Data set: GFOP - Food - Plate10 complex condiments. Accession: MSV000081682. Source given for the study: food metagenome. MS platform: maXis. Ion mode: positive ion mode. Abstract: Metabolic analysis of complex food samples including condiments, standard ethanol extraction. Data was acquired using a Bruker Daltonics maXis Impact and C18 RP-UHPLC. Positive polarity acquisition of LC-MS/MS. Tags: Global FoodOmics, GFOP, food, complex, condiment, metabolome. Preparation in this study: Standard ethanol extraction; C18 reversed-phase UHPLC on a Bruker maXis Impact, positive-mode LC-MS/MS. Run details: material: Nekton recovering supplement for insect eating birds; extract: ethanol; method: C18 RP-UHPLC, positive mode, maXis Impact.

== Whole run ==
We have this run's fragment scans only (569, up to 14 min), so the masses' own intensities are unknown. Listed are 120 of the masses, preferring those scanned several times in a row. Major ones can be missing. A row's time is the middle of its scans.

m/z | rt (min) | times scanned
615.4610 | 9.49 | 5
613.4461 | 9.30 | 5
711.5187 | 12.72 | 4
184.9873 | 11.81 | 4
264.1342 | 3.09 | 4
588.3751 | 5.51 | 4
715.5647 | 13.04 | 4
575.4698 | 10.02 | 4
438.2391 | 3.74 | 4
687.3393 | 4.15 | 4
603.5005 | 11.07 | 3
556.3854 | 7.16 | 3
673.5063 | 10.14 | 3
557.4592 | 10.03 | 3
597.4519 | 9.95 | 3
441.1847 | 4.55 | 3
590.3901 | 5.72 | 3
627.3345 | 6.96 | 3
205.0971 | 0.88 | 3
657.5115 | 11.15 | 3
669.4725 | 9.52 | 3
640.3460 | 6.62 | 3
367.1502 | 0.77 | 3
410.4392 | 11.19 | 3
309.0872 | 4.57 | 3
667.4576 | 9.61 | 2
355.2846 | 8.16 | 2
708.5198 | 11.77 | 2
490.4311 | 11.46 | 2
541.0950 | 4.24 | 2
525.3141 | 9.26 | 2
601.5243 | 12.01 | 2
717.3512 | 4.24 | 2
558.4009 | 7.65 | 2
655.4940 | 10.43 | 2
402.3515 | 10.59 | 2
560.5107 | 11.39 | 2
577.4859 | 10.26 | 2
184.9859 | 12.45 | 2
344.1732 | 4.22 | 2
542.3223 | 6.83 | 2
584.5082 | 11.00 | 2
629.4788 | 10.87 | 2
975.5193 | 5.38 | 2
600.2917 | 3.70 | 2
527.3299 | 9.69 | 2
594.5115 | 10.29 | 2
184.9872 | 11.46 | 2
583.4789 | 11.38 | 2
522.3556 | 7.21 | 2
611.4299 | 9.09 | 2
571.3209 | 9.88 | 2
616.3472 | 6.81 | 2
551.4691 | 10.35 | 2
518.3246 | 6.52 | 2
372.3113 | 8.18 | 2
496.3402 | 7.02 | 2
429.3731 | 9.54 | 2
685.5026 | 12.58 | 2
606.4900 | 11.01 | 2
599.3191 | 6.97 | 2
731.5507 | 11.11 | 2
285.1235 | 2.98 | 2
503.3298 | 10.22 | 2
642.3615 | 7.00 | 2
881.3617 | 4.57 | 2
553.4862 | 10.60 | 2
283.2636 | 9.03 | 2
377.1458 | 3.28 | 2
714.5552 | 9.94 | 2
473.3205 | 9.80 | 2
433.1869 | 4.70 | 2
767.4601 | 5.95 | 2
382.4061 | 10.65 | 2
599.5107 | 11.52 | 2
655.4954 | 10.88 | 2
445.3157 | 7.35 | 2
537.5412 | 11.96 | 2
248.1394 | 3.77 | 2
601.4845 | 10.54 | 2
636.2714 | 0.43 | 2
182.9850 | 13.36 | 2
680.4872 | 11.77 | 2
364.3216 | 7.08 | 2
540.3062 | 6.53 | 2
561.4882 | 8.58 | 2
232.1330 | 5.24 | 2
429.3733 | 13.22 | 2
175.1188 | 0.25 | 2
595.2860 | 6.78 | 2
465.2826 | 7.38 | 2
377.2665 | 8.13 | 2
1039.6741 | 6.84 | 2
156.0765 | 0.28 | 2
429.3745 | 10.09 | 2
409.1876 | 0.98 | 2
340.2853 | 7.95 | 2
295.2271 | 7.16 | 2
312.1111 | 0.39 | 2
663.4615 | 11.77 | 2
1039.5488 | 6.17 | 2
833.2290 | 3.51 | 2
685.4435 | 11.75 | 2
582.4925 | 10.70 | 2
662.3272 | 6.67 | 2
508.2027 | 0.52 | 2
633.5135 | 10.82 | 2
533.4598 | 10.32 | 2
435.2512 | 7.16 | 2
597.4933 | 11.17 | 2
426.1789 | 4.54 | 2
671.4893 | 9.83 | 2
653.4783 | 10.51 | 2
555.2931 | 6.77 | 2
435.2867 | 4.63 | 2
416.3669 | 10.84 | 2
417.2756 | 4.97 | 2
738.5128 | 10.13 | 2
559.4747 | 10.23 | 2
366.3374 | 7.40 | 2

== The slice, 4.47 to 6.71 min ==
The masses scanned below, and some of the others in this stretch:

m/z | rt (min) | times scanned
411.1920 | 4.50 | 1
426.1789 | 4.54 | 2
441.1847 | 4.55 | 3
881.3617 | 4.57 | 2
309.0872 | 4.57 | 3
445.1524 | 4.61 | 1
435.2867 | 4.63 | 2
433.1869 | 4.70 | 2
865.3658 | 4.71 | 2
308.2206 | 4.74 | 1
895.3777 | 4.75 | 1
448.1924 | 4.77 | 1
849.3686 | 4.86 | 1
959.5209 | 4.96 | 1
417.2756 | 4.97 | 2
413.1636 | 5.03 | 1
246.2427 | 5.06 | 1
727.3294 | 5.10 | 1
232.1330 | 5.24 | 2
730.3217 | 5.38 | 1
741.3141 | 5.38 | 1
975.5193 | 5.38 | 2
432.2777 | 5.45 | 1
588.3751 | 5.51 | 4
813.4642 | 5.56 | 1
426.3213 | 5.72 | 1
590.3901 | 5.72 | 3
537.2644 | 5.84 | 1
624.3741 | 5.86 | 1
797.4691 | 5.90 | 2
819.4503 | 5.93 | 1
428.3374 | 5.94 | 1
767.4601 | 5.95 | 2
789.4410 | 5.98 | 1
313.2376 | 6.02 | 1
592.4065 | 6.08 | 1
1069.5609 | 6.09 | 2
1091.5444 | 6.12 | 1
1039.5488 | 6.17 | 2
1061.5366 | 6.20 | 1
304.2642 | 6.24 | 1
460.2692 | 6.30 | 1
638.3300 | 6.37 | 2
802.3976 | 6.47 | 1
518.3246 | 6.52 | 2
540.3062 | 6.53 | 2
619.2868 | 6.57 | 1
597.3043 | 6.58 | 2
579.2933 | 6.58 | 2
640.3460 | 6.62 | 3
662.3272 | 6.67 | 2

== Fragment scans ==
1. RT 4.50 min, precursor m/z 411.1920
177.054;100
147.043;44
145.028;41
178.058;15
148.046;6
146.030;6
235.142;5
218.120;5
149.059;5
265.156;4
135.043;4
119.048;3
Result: [M+H]+ of C23H26N2O5, probably COc1cc(C=CC(=O)NCCCCNC(=O)C=Cc2ccc(O)cc2)ccc1O. Class: Cinnamic acids and derivatives.
Annotated peaks:
- 265.156 C14H21N2O3+
- 177.054 C10H9O3+ feruloyl acylium
- 149.059 C9H9O2+
- 147.043 C9H7O2+ coumaroyl acylium
- 145.028 C9H5O2+
Chance of each structure for C23H26N2O5 [M+H]+:
- 0.71 COc1cc(C=CC(=O)NCCCCNC(=O)C=Cc2ccc(O)cc2)ccc1O
- 0.04 Coumaroyl feruloylputrescine, COc1cc(C=CC(=O)N(CCCCN)C(=O)C=Cc2ccc(O)cc2)ccc1O
- 0.25 something else

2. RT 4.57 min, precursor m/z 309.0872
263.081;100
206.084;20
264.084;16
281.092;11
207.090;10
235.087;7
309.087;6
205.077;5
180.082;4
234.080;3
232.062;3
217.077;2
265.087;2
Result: [M+H]+ of C17H12N2O4, probably Flazin, O=C(O)c1cc2c([nH]c3ccccc32)c(-c2ccc(CO)o2)n1. Class: Harmala alkaloids.
Annotated peaks:
- 309.087 C17H13N2O4+ (precursor)
- 281.092 C16H13N2O3+
- 263.081 C16H11N2O2+
- 235.087 C15H11N2O+
- 206.084 C14H10N2+•
- 205.077 C14H9N2+
- 180.082 C13H10N+
Chance of each structure for C17H12N2O4 [M+H]+:
- 0.81 Flazin, O=C(O)c1cc2c([nH]c3ccccc32)c(-c2ccc(CO)o2)n1
- 0.19 something else

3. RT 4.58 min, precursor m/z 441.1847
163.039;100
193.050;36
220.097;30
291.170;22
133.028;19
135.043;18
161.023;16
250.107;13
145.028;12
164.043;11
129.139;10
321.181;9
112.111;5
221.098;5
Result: By mass alone: 129.139 C7H17N2+, 112.111 C7H14N+. Tentative formulas, best first: C19H26N6NaO5+ 0.38. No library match.

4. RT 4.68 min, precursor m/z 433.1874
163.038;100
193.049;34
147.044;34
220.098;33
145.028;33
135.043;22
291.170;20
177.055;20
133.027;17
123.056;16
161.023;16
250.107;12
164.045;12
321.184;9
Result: By mass alone: 123.056 C6H7N2O+. No formula scored well. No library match.

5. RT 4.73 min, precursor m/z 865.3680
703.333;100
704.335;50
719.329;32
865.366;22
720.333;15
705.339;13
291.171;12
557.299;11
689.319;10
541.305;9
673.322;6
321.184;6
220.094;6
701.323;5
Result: Tentative composition C47H53N4O12+.
Annotated peaks:
- 865.366 C47H53N4O12+ (precursor)
- 703.333 C38H47N4O9+
- 701.323 C43H45N2O7+
- 321.184 C22H25O2+
- 291.171 C16H23N2O3+

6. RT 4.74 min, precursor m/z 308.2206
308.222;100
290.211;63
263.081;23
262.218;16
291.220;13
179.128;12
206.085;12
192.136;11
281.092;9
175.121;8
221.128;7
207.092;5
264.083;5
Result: Likely formula C18H29NO3 ([M+H]+, ion C18H30NO3+).
Annotated peaks:
- 308.222 C18H30NO3+ (precursor)
- 291.220 C18H29NO2+•
- 290.211 C18H28NO2+
- 262.218 C17H28NO+
Chance of each structure for C18H29NO3 [M+H]+:
- 0.07 CCCCCc1nc(CCCCCCCC(=O)O)ccc1O (in silico)
- 0.04 1-hydroxy-12-(5-hydroxy-6-methylpyridin-2-yl)dodecan-6-one, Cc1nc(CCCCCCC(=O)CCCCCO)ccc1O
- 0.89 something else

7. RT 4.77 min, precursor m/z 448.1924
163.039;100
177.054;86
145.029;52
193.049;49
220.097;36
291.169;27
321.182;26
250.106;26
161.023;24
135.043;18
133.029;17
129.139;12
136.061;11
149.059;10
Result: By mass alone: 129.139 C7H17N2+. Tentative formulas, best first: C18H30N3O10+ 0.31. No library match.

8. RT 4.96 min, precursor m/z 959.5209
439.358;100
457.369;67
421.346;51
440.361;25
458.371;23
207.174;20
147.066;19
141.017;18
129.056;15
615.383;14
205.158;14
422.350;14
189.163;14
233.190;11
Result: Tentatively CC1OC(OC2C(OC3C(OC4CCC5(C)C(CCC6(C)C5CC=C5C7CC(C)(CO)CC(O)C7(C)CCC56C)C4(C)CO)OC(C(=O)O)C(O)C3O)OC(CO)C(O)C2O)C(O)C(O)C1O or a related isomer (C48H78O19, [M+H]+).
Annotated peaks:
- 457.369 C30H49O3+
- 439.358 C30H47O2+
- 421.346 C30H45O+
- 233.190 C16H25O+
- 207.174 C14H23O+
- 205.158 C14H21O+
- 189.163 C14H21+
- 147.066 C6H11O4+
- 141.017 C6H5O4+
Chance of each structure for C48H78O19 [M+H]+:
- 0.26 CC1OC(OC2C(OC3C(OC4CCC5(C)C(CCC6(C)C5CC=C5C7CC(C)(CO)CC(O)C7(C)CCC56C)C4(C)CO)OC(C(=O)O)C(O)C3O)OC(CO)C(O)C2O)C(O)C(O)C1O
- 0.11 soyasaponin A3, CC1OC(OC2C(OC3C(OC4CCC5(C)C(CCC6(C)C5CC=C5C7CC(C)(C)C(O)C(O)C7(C)CCC56C)C4(C)CO)OC(C(=O)O)C(O)C3O)OC(CO)C(O)C2O)C(O)C(O)C1O
- 0.05 CC1OC(OC2C(OC3C(OC4CCC5(C)C(CCC6(C)C5CC=C5C7CC(C)(CO)C(C)C(O)C7(C)CCC56C)C4CO)OC(C(=O)O)C(O)C3O)OC(CO)C(O)C2O)C(O)C(O)C1O
- 0.58 something else

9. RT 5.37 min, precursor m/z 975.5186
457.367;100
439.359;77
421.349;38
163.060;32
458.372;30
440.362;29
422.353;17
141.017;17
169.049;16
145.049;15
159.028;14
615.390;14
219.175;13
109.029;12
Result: Likely formula C48H78O20 ([M+H]+, ion C48H79O20+).
Annotated peaks:
- 615.390 C36H55O8+
- 457.367 C30H49O3+
- 439.359 C30H47O2+
- 421.349 C30H45O+
- 219.175 C15H23O+
- 169.049 C8H9O4+
- 163.060 C6H11O5+
- 145.049 C6H9O4+
- 109.029 C6H5O2+

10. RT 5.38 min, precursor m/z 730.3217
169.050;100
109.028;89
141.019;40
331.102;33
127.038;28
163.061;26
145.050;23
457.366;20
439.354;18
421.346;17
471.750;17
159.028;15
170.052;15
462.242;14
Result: By mass alone: 141.019 C6H5O4+, 109.028 C6H5O2+. No formula scored well. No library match.

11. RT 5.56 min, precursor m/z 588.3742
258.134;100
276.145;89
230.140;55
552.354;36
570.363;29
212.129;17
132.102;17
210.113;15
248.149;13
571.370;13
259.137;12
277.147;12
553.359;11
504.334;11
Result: C30H54NO10+ fits the precursor's mass; [M+H]+ of C30H53NO10. Structure not assigned.
Annotated peaks:
- 571.370 C30H53NO9+•
- 570.363 C30H52NO9+
- 552.354 C30H50NO8+
- 504.334 C29H46NO6+
- 276.145 C12H22NO6+
- 258.134 C12H20NO5+
- 248.149 C11H22NO5+
- 230.140 C11H20NO4+
- 212.129 C11H18NO3+
- 210.113 C11H16NO3+
- 132.102 C6H14NO2+

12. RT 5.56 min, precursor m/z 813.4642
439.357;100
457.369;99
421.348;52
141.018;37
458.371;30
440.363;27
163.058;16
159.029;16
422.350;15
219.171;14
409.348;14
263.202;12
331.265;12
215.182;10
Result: Tentatively Kudzusaponin SA1, CC1(C)CC2C3=CCC4C5(C)CCC(OC6OC(C(=O)O)C(O)C(O)C6OC6OC(CO)C(O)C(O)C6O)C(C)(CO)C5CCC4(C)C3(C)CCC2(C)C(O)C1O or a related isomer (C42H68O15, [M+H]+).
Annotated peaks:
- 457.369 C30H49O3+
- 439.357 C30H47O2+
- 421.348 C30H45O+
- 409.348 C29H45O+
- 263.202 C17H27O2+
- 159.029 C6H7O5+
- 141.018 C6H5O4+
Chance of each structure for C42H68O15 [M+H]+:
- 0.35 Kudzusaponin SA1, CC1(C)CC2C3=CCC4C5(C)CCC(OC6OC(C(=O)O)C(O)C(O)C6OC6OC(CO)C(O)C(O)C6O)C(C)(CO)C5CCC4(C)C3(C)CCC2(C)C(O)C1O
- 0.04 CC1(CO)CCC2(CO)C(O)CC3(C)C(=CCC4C5(C)CCC(OC6OC(C(=O)O)C(O)C(OC7OC(CO)C(O)C(O)C7O)C6O)C(C)(C)C5CCC43C)C2C1
- 0.04 CC1(CO)CC(O)C2(C)CCC3(C)C(=CCC4C5(C)CCC(OC6OC(C(=O)O)C(O)C(O)C6OC6OC(CO)C(O)C(O)C6O)C(C)(CO)C5CCC43C)C2C1
- 0.57 something else

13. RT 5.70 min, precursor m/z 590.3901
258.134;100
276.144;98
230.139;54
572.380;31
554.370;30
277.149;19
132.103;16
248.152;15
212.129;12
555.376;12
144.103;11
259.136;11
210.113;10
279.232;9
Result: Neutral losses: H2O to 572.380, 2 H2O to 554.370. By mass alone: 132.103 C6H14NO2+. No formula scored well. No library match.

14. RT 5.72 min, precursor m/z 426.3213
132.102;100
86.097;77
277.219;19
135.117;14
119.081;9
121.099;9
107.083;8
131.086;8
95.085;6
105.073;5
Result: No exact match. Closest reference: FA 17:1 amide of leucine ([M+H]+ 382.3316), shifted by +43.9898 (+CO2). 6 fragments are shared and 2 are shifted. So [M+H]+ of C24H43NO5. Suggests a carboxyl group added. The formula is firmer than the structure.
Annotated peaks:
- 135.117 C10H15+
- 132.102 C6H14NO2+
- 131.086 C10H11+
- 95.085 C7H11+
- 86.097 C5H12N+

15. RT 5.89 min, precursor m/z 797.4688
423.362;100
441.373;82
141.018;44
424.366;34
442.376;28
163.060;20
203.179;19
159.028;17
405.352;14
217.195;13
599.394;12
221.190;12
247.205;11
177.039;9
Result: Tentatively Soyasaponin III, CC1(C)CC(O)C2(C)CCC3(C)C(=CCC4C5(C)CCC(OC6OC(C(=O)O)C(O)C(O)C6OC6OC(CO)C(O)C(O)C6O)C(C)(CO)C5CCC43C)C2C1 or a related isomer (C42H68O14, [M+H]+). Class: Prenol lipids.
Annotated peaks:
- 599.394 C36H55O7+
- 441.373 C30H49O2+
- 423.362 C30H47O+
- 405.352 C30H45+
- 247.205 C17H27O+
- 221.190 C15H25O+
- 217.195 C16H25+
- 203.179 C15H23+
- 177.039 C6H9O6+
- 163.060 C6H11O5+
- 159.028 C6H7O5+
- 141.018 C6H5O4+

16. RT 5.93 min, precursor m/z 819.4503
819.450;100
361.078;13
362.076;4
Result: Comes out with scan 15, and the two masses fit one molecule, C42H68O14, as [M+H]+ there and [M+Na]+ here. That would make the ion C42H68NaO14+.
Annotated peaks:
- 819.450 C42H68NaO14+ (precursor)
- 361.078 C14H17O11+
Chance of each structure for C42H68O14 [M+Na]+:
- 0.44 Soyasaponin III, CC1(C)CC(O)C2(C)CCC3(C)C(=CCC4C5(C)CCC(OC6OC(C(=O)O)C(O)C(O)C6OC6OC(CO)C(O)C(O)C6O)C(C)(CO)C5CCC43C)C2C1
- 0.06 CC1(C)CC2C3=CCC4C5(C)CCC(OC6OC(C(=O)O)C(O)C(O)C6OC6OC(CO)C(O)C(O)C6O)C(C)(CO)C5CCC4(C)C3(C)CCC2(C)CC1O
- 0.05 CC1(C)CCC2(C(=O)O)CCC3(C)C(CCC4C5(C)CCCC(C)(OC6OC(C(=O)O)C(O)C(O)C6OC6OC(CO)C(O)C(O)C6O)C5CCC43C)C2(C)C1
- 0.45 something else

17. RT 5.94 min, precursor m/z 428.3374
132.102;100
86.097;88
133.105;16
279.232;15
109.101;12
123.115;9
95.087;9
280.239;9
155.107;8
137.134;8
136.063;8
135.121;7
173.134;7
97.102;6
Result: Tentative formulas, best first: C24H46NO5+ 0.72. Assuming C24H46NO5+: assigned product ions: 279.232 C18H31O2+, 155.107 C9H15O2+, 132.102 C6H14NO2+, 109.101 C8H13+, 97.102 C7H13+, 86.097 C5H12N+. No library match.

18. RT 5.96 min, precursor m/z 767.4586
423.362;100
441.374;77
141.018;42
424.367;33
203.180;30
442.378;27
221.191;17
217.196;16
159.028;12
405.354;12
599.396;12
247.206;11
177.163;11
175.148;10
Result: [M+H]+ of C41H66O13; probably Soyasaponin IV, CC1(C)CC(O)C2(C)CCC3(C)C(=CCC4C5(C)CCC(OC6OC(C(=O)O)C(O)C(O)C6OC6OCC(O)C(O)C6O)C(C)(CO)C5CCC43C)C2C1 or a near isomer.
Annotated peaks:
- 599.396 C36H55O7+
- 441.374 C30H49O2+
- 423.362 C30H47O+
- 247.206 C17H27O+
- 221.191 C15H25O+
- 217.196 C16H25+
- 203.180 C15H23+
- 177.163 C13H21+
- 175.148 C13H19+
- 159.028 C6H7O5+
- 141.018 C6H5O4+
Chance of each structure for C41H66O13 [M+H]+:
- 0.31 Soyasaponin IV, CC1(C)CC(O)C2(C)CCC3(C)C(=CCC4C5(C)CCC(OC6OC(C(=O)O)C(O)C(O)C6OC6OCC(O)C(O)C6O)C(C)(CO)C5CCC43C)C2C1
- 0.05 CC1(C)CC(O)C2(C)CCC3(C)C(=CCC4C5(C)CCC(OC6OC(C(=O)O)C(O)C(O)C6OC6OC(CO)C(O)C6O)C(C)(CO)C5CCC43C)C2C1
- 0.64 something else

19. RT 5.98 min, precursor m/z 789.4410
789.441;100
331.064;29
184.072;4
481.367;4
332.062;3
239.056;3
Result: Elutes with scan 18, and together they fit one molecule, C41H66O13, as [M+H]+ there and [M+Na]+ here. The ion is then C41H66NaO13+.
Annotated peaks:
- 789.441 C41H66NaO13+ (precursor)
- 239.056 C11H11O6+

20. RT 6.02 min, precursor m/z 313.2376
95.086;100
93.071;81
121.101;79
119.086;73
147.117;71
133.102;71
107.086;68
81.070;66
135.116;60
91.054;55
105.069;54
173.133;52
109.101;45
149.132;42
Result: The ion is C18H33O4+.
Annotated peaks:
- 149.132 C11H17+
- 147.117 C11H15+
- 133.102 C10H13+
- 121.101 C9H13+
- 119.086 C9H11+
- 109.101 C8H13+
- 107.086 C8H11+
- 105.069 C8H9+
- 95.086 C7H11+
- 93.071 C7H9+
- 91.054 C7H7+
- 81.070 C6H9+

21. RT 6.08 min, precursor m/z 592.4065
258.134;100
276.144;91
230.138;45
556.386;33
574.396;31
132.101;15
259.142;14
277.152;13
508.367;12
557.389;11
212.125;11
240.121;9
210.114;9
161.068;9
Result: Neutral losses: H2O to 574.396, 2 H2O to 556.386. No formula scored well. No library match.

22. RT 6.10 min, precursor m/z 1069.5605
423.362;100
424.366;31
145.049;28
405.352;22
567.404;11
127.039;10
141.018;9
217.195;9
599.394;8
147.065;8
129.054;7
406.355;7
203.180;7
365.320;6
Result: [M+H]+ of C54H84O21; probably Soyasaponin bg, CC1=C(O)C(=O)CC(OC2CC(C)(C)CC3C4=CCC5C6(C)CCC(OC7OC(C(=O)O)C(O)C(O)C7OC7OC(CO)C(O)C(O)C7OC7OC(C)C(O)C(O)C7O)C(C)(CO)C6CCC5(C)C4(C)CCC23C)O1 or a near isomer.
Annotated peaks:
- 599.394 C36H55O7+
- 423.362 C30H47O+
- 405.352 C30H45+
- 365.320 C27H41+
- 217.195 C16H25+
- 203.180 C15H23+
- 147.065 C6H11O4+
- 145.049 C6H9O4+
- 141.018 C6H5O4+
- 129.054 C6H9O3+
- 127.039 C6H7O3+

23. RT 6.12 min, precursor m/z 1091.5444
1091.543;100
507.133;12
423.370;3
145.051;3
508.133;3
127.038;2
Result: Appears at about the same time as scan 22, and together they fit one molecule, C54H84O21, as [M+H]+ there and [M+Na]+ here. [M+Na]+ of C54H84O21; probably Soyasaponin bg, CC1=C(O)C(=O)CC(OC2CC(C)(C)CC3C4=CCC5C6(C)CCC(OC7OC(C(=O)O)C(O)C(O)C7OC7OC(CO)C(O)C(O)C7OC7OC(C)C(O)C(O)C7O)C(C)(CO)C6CCC5(C)C4(C)CCC23C)O1 or a near isomer. Class: Prenol lipids.
Annotated peaks:
- 1091.543 C54H84NaO21+ (precursor)
- 127.038 C6H7O3+

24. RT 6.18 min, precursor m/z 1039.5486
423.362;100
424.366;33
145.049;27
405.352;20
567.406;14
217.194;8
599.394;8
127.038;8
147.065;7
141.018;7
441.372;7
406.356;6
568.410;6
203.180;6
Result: [M+H]+ of C53H82O20; probably 3-Rha(1-2)Ara(1-2)GluA-22-DDMP Soyasaponenol B (NMR), CC1=C(O)C(=O)CC(OC2CC(C)(C)CC3C4=CCC5C6(C)CCC(OC7OC(C(=O)O)C(O)C(O)C7OC7OCC(O)C(O)C7OC7OC(C)C(O)C(O)C7O)C(C)(CO)C6CCC5(C)C4(C)CCC23C)O1 or a near isomer. Class: Organooxygen compounds.
Annotated peaks:
- 599.394 C36H55O7+
- 441.372 C30H49O2+
- 423.362 C30H47O+
- 405.352 C30H45+
- 217.194 C16H25+
- 203.180 C15H23+
- 147.065 C6H11O4+
- 145.049 C6H9O4+
- 141.018 C6H5O4+
- 127.038 C6H7O3+

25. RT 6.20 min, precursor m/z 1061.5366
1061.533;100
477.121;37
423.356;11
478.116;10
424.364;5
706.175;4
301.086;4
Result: Tentatively 3-Rha(1-2)Ara(1-2)GluA-22-DDMP Soyasaponenol B (NMR), CC1=C(O)C(=O)CC(OC2CC(C)(C)CC3C4=CCC5C6(C)CCC(OC7OC(C(=O)O)C(O)C(O)C7OC7OCC(O)C(O)C7OC7OC(C)C(O)C(O)C7O)C(C)(CO)C6CCC5(C)C4(C)CCC23C)O1 or a related isomer (C53H82O20, [M+Na]+). This ion alone may not settle the call.
Annotated peaks:
- 1061.533 C53H82NaO20+ (precursor)
- 301.086 C20H13O3+

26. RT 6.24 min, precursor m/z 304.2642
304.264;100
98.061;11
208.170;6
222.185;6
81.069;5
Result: Likely formula C20H33NO ([M+H]+, ion C20H34NO+).
Annotated peaks:
- 304.264 C20H34NO+ (precursor)
- 222.185 C14H24NO+
- 208.170 C13H22NO+
- 98.061 C5H8NO+
- 81.069 C6H9+
Chance of each structure for C20H33NO [M+H]+:
- 0.07 C=C1CCCC(C)(C)C1CCC1=CC(=O)N(CC(C)CC)C1
- 0.93 something else

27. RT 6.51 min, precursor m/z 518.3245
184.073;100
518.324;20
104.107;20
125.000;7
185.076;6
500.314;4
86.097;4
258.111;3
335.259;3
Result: [M+H]+ of LPC 18:3, C26H48NO7P (rule-based lipid annotation).
Annotated peaks:
- 518.324 C26H49NO7P+ (precursor)
- 500.314 C26H47NO6P+
- 184.073 C5H15NO4P+
- 125.000 C2H6O4P+
- 104.107 C5H14NO+

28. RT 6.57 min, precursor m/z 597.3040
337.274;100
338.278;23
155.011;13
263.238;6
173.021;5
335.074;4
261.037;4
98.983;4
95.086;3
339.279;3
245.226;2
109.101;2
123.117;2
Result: A weak lead: LPI 18:2, C27H49O12P, [M+H]+.
Annotated peaks:
- 337.274 C21H37O3+
- 335.074 C9H20O11P+
- 263.238 C18H31O+
- 261.037 C6H14O9P+
- 173.021 C3H10O6P+
- 155.011 C3H8O5P+

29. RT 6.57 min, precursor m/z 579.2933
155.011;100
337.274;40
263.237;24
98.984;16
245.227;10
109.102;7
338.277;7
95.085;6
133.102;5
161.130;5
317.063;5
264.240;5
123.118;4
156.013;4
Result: Comes out with scan 28, and together they fit one molecule, C27H49O12P, as [M+H]+ there and [M+H-H2O]+ here. The ion is then C27H48O11P+.
Annotated peaks:
- 337.274 C21H37O3+
- 317.063 C9H18O10P+
- 263.237 C18H31O+
- 245.227 C18H29+
- 155.011 C3H8O5P+
- 133.102 C10H13+
- 109.102 C8H13+
- 98.984 H4O4P+
- 95.085 C7H11+

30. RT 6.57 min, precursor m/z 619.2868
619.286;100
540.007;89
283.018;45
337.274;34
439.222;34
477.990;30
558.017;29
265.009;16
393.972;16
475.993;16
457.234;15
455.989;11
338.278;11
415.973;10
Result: Appears at about the same time as scan 28, and the two masses fit one molecule, C27H49O12P, as [M+H]+ there and [M+Na]+ here. The ion is then C27H49NaO12P+.

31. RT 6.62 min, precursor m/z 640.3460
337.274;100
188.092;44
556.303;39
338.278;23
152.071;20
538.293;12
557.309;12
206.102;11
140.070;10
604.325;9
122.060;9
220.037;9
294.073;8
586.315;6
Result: Likely formula C29H54NO12P ([M+H]+, ion C29H55NO12P+). Class: Glycerophospholipids.
Annotated peaks:
- 604.325 C29H51NO10P+
- 586.315 C29H49NO9P+
- 556.303 C28H47NO8P+
- 538.293 C28H45NO7P+
- 337.274 C21H37O3+
- 294.073 C10H17NO7P+
- 220.037 C7H11NO5P+
- 206.102 C8H16NO5+
- 188.092 C8H14NO4+
- 152.071 C8H10NO2+
- 140.070 C7H10NO2+
- 122.060 C7H8NO+
Chance of each structure for C29H54NO12P [M+H]+:
- 0.44 CCCCCC=CCC=CCCCCCCCC(=O)OCC(O)COP(=O)(O)OCCNCC1(O)OCC(O)C(O)C1O
- 0.27 CCCCCC=CCC=CCCCCCCCC(=O)OC(CO)COP(=O)(O)OCCNCC1(O)OCC(O)C(O)C1O
- 0.06 Hexosyl LPE 18:2, CCCCCC=CCC=CCCCCCCCC(=O)OC(CO)COP(=O)(O)OCCNC1OC(CO)C(O)C(O)C1O
- 0.23 something else

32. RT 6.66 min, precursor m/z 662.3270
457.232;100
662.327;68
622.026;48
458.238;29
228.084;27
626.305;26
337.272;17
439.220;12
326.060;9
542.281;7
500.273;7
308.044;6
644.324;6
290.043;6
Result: Appears at about the same time as scan 31, and together they fit one molecule, C29H54NO12P, as [M+H]+ there and [M+Na]+ here. That would make the ion C29H54NNaO12P+.
Annotated peaks:
- 662.327 C29H54NNaO12P+ (precursor)
- 500.273 C23H44NNaO7P+
- 228.084 C8H15NNaO5+

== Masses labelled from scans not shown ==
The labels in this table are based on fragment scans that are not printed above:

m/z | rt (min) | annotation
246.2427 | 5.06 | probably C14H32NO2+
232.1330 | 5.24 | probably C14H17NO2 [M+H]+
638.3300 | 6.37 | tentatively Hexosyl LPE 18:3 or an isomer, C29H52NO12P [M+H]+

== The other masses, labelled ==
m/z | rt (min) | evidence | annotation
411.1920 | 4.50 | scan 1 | likely COc1cc(C=CC(=O)NCCCCNC(=O)C=Cc2ccc(O)cc2)ccc1O, C23H26N2O5 [M+H]+
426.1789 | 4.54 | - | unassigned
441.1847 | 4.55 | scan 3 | unassigned
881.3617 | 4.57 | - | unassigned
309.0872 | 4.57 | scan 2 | likely Flazin, C17H12N2O4 [M+H]+
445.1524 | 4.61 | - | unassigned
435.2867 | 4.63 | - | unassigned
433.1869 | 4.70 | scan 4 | unassigned
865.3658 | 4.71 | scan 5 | tentatively C47H53N4O12+
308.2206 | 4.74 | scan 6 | probably C18H29NO3 [M+H]+
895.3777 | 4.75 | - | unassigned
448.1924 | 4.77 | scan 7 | unassigned
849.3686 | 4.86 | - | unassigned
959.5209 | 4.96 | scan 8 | tentatively CC1OC(OC2C(OC3C(OC4CCC5(C)C(CCC6(C)C5CC=C5C7CC(C)(CO)CC(O)C7(C)CCC56C)C4(C)CO)OC(C(=O)O)C(O)C3O)OC(CO)C(O)C2O)C(O)C(O)C1O or an isomer, C48H78O19 [M+H]+
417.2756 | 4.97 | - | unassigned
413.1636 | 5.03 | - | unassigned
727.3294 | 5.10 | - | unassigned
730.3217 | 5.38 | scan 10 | unassigned
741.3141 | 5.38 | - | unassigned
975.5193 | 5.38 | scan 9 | probably C48H78O20 [M+H]+
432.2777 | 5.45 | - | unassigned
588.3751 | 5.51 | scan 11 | probably C30H53NO10 [M+H]+
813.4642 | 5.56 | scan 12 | tentatively Kudzusaponin SA1 or an isomer, C42H68O15 [M+H]+
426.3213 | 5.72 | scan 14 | probably C24H43NO5 [M+H]+
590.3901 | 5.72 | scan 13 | unassigned
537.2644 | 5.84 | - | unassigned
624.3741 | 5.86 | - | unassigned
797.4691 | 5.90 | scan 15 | tentatively Soyasaponin III or an isomer, C42H68O14 [M+H]+
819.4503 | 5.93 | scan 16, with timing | probably [M+Na]+ of the molecule that gives 797.4691 (tentatively Soyasaponin III or an isomer)
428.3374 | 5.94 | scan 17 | unassigned
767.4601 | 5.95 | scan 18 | likely Soyasaponin IV or an isomer, C41H66O13 [M+H]+
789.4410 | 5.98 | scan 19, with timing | probably [M+Na]+ of the molecule that gives 767.4601 (likely Soyasaponin IV or an isomer)
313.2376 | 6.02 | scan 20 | C18H33O4+
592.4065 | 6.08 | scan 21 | unassigned
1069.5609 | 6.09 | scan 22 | likely Soyasaponin bg or an isomer, C54H84O21 [M+H]+
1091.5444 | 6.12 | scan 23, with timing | probably [M+Na]+ of the molecule that gives 1069.5609 (likely Soyasaponin bg or an isomer)
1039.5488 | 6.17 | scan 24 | likely 3-Rha(1-2)Ara(1-2)GluA-22-DDMP Soyasaponenol B (NMR) or an isomer, C53H82O20 [M+H]+
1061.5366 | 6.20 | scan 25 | tentatively 3-Rha(1-2)Ara(1-2)GluA-22-DDMP Soyasaponenol B (NMR) or an isomer, C53H82O20 [M+Na]+
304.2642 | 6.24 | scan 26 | probably C20H33NO [M+H]+
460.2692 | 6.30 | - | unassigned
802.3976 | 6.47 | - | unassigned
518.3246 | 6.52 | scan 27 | LPC 18:3, C26H48NO7P [M+H]+
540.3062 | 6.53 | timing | probably [M+Na]+ of the molecule that gives 518.3246 (LPC 18:3)
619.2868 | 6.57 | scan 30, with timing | probably [M+Na]+ of the molecule that gives 597.3043 (tentatively LPI 18:2)
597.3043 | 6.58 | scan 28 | tentatively LPI 18:2, C27H49O12P [M+H]+
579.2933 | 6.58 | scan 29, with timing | probably [M+H-H2O]+ of the molecule that gives 597.3043 (tentatively LPI 18:2)
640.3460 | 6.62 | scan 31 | probably C29H54NO12P [M+H]+
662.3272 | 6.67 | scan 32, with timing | probably [M+Na]+ of the molecule that gives 640.3460 (C29H54NO12P)

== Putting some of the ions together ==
- At 5.90 min, 2 masses probably come from one molecule, tentatively Soyasaponin III or an isomer (C42H68O14): 797.4691 [M+H]+ and 819.4503 [M+Na]+.
- At 5.95 min, 2 masses probably come from one molecule, likely Soyasaponin IV or an isomer (C41H66O13): 767.4601 [M+H]+ and 789.4410 [M+Na]+.
- At 6.09 min, 2 masses probably come from one molecule, likely Soyasaponin bg or an isomer (C54H84O21): 1069.5609 [M+H]+ and 1091.5444 [M+Na]+.
- At 6.52 min, 2 masses probably come from one molecule, LPC 18:3 (C26H48NO7P): 518.3246 [M+H]+ and 540.3062 [M+Na]+.
- At 6.58 min, 3 masses probably come from one molecule, tentatively LPI 18:2 (C27H49O12P): 597.3043 [M+H]+, 619.2868 [M+Na]+ and 579.2933 [M+H-H2O]+.
- At 6.62 min, 2 masses probably come from one molecule, C29H54NO12P: 640.3460 [M+H]+ and 662.3272 [M+Na]+.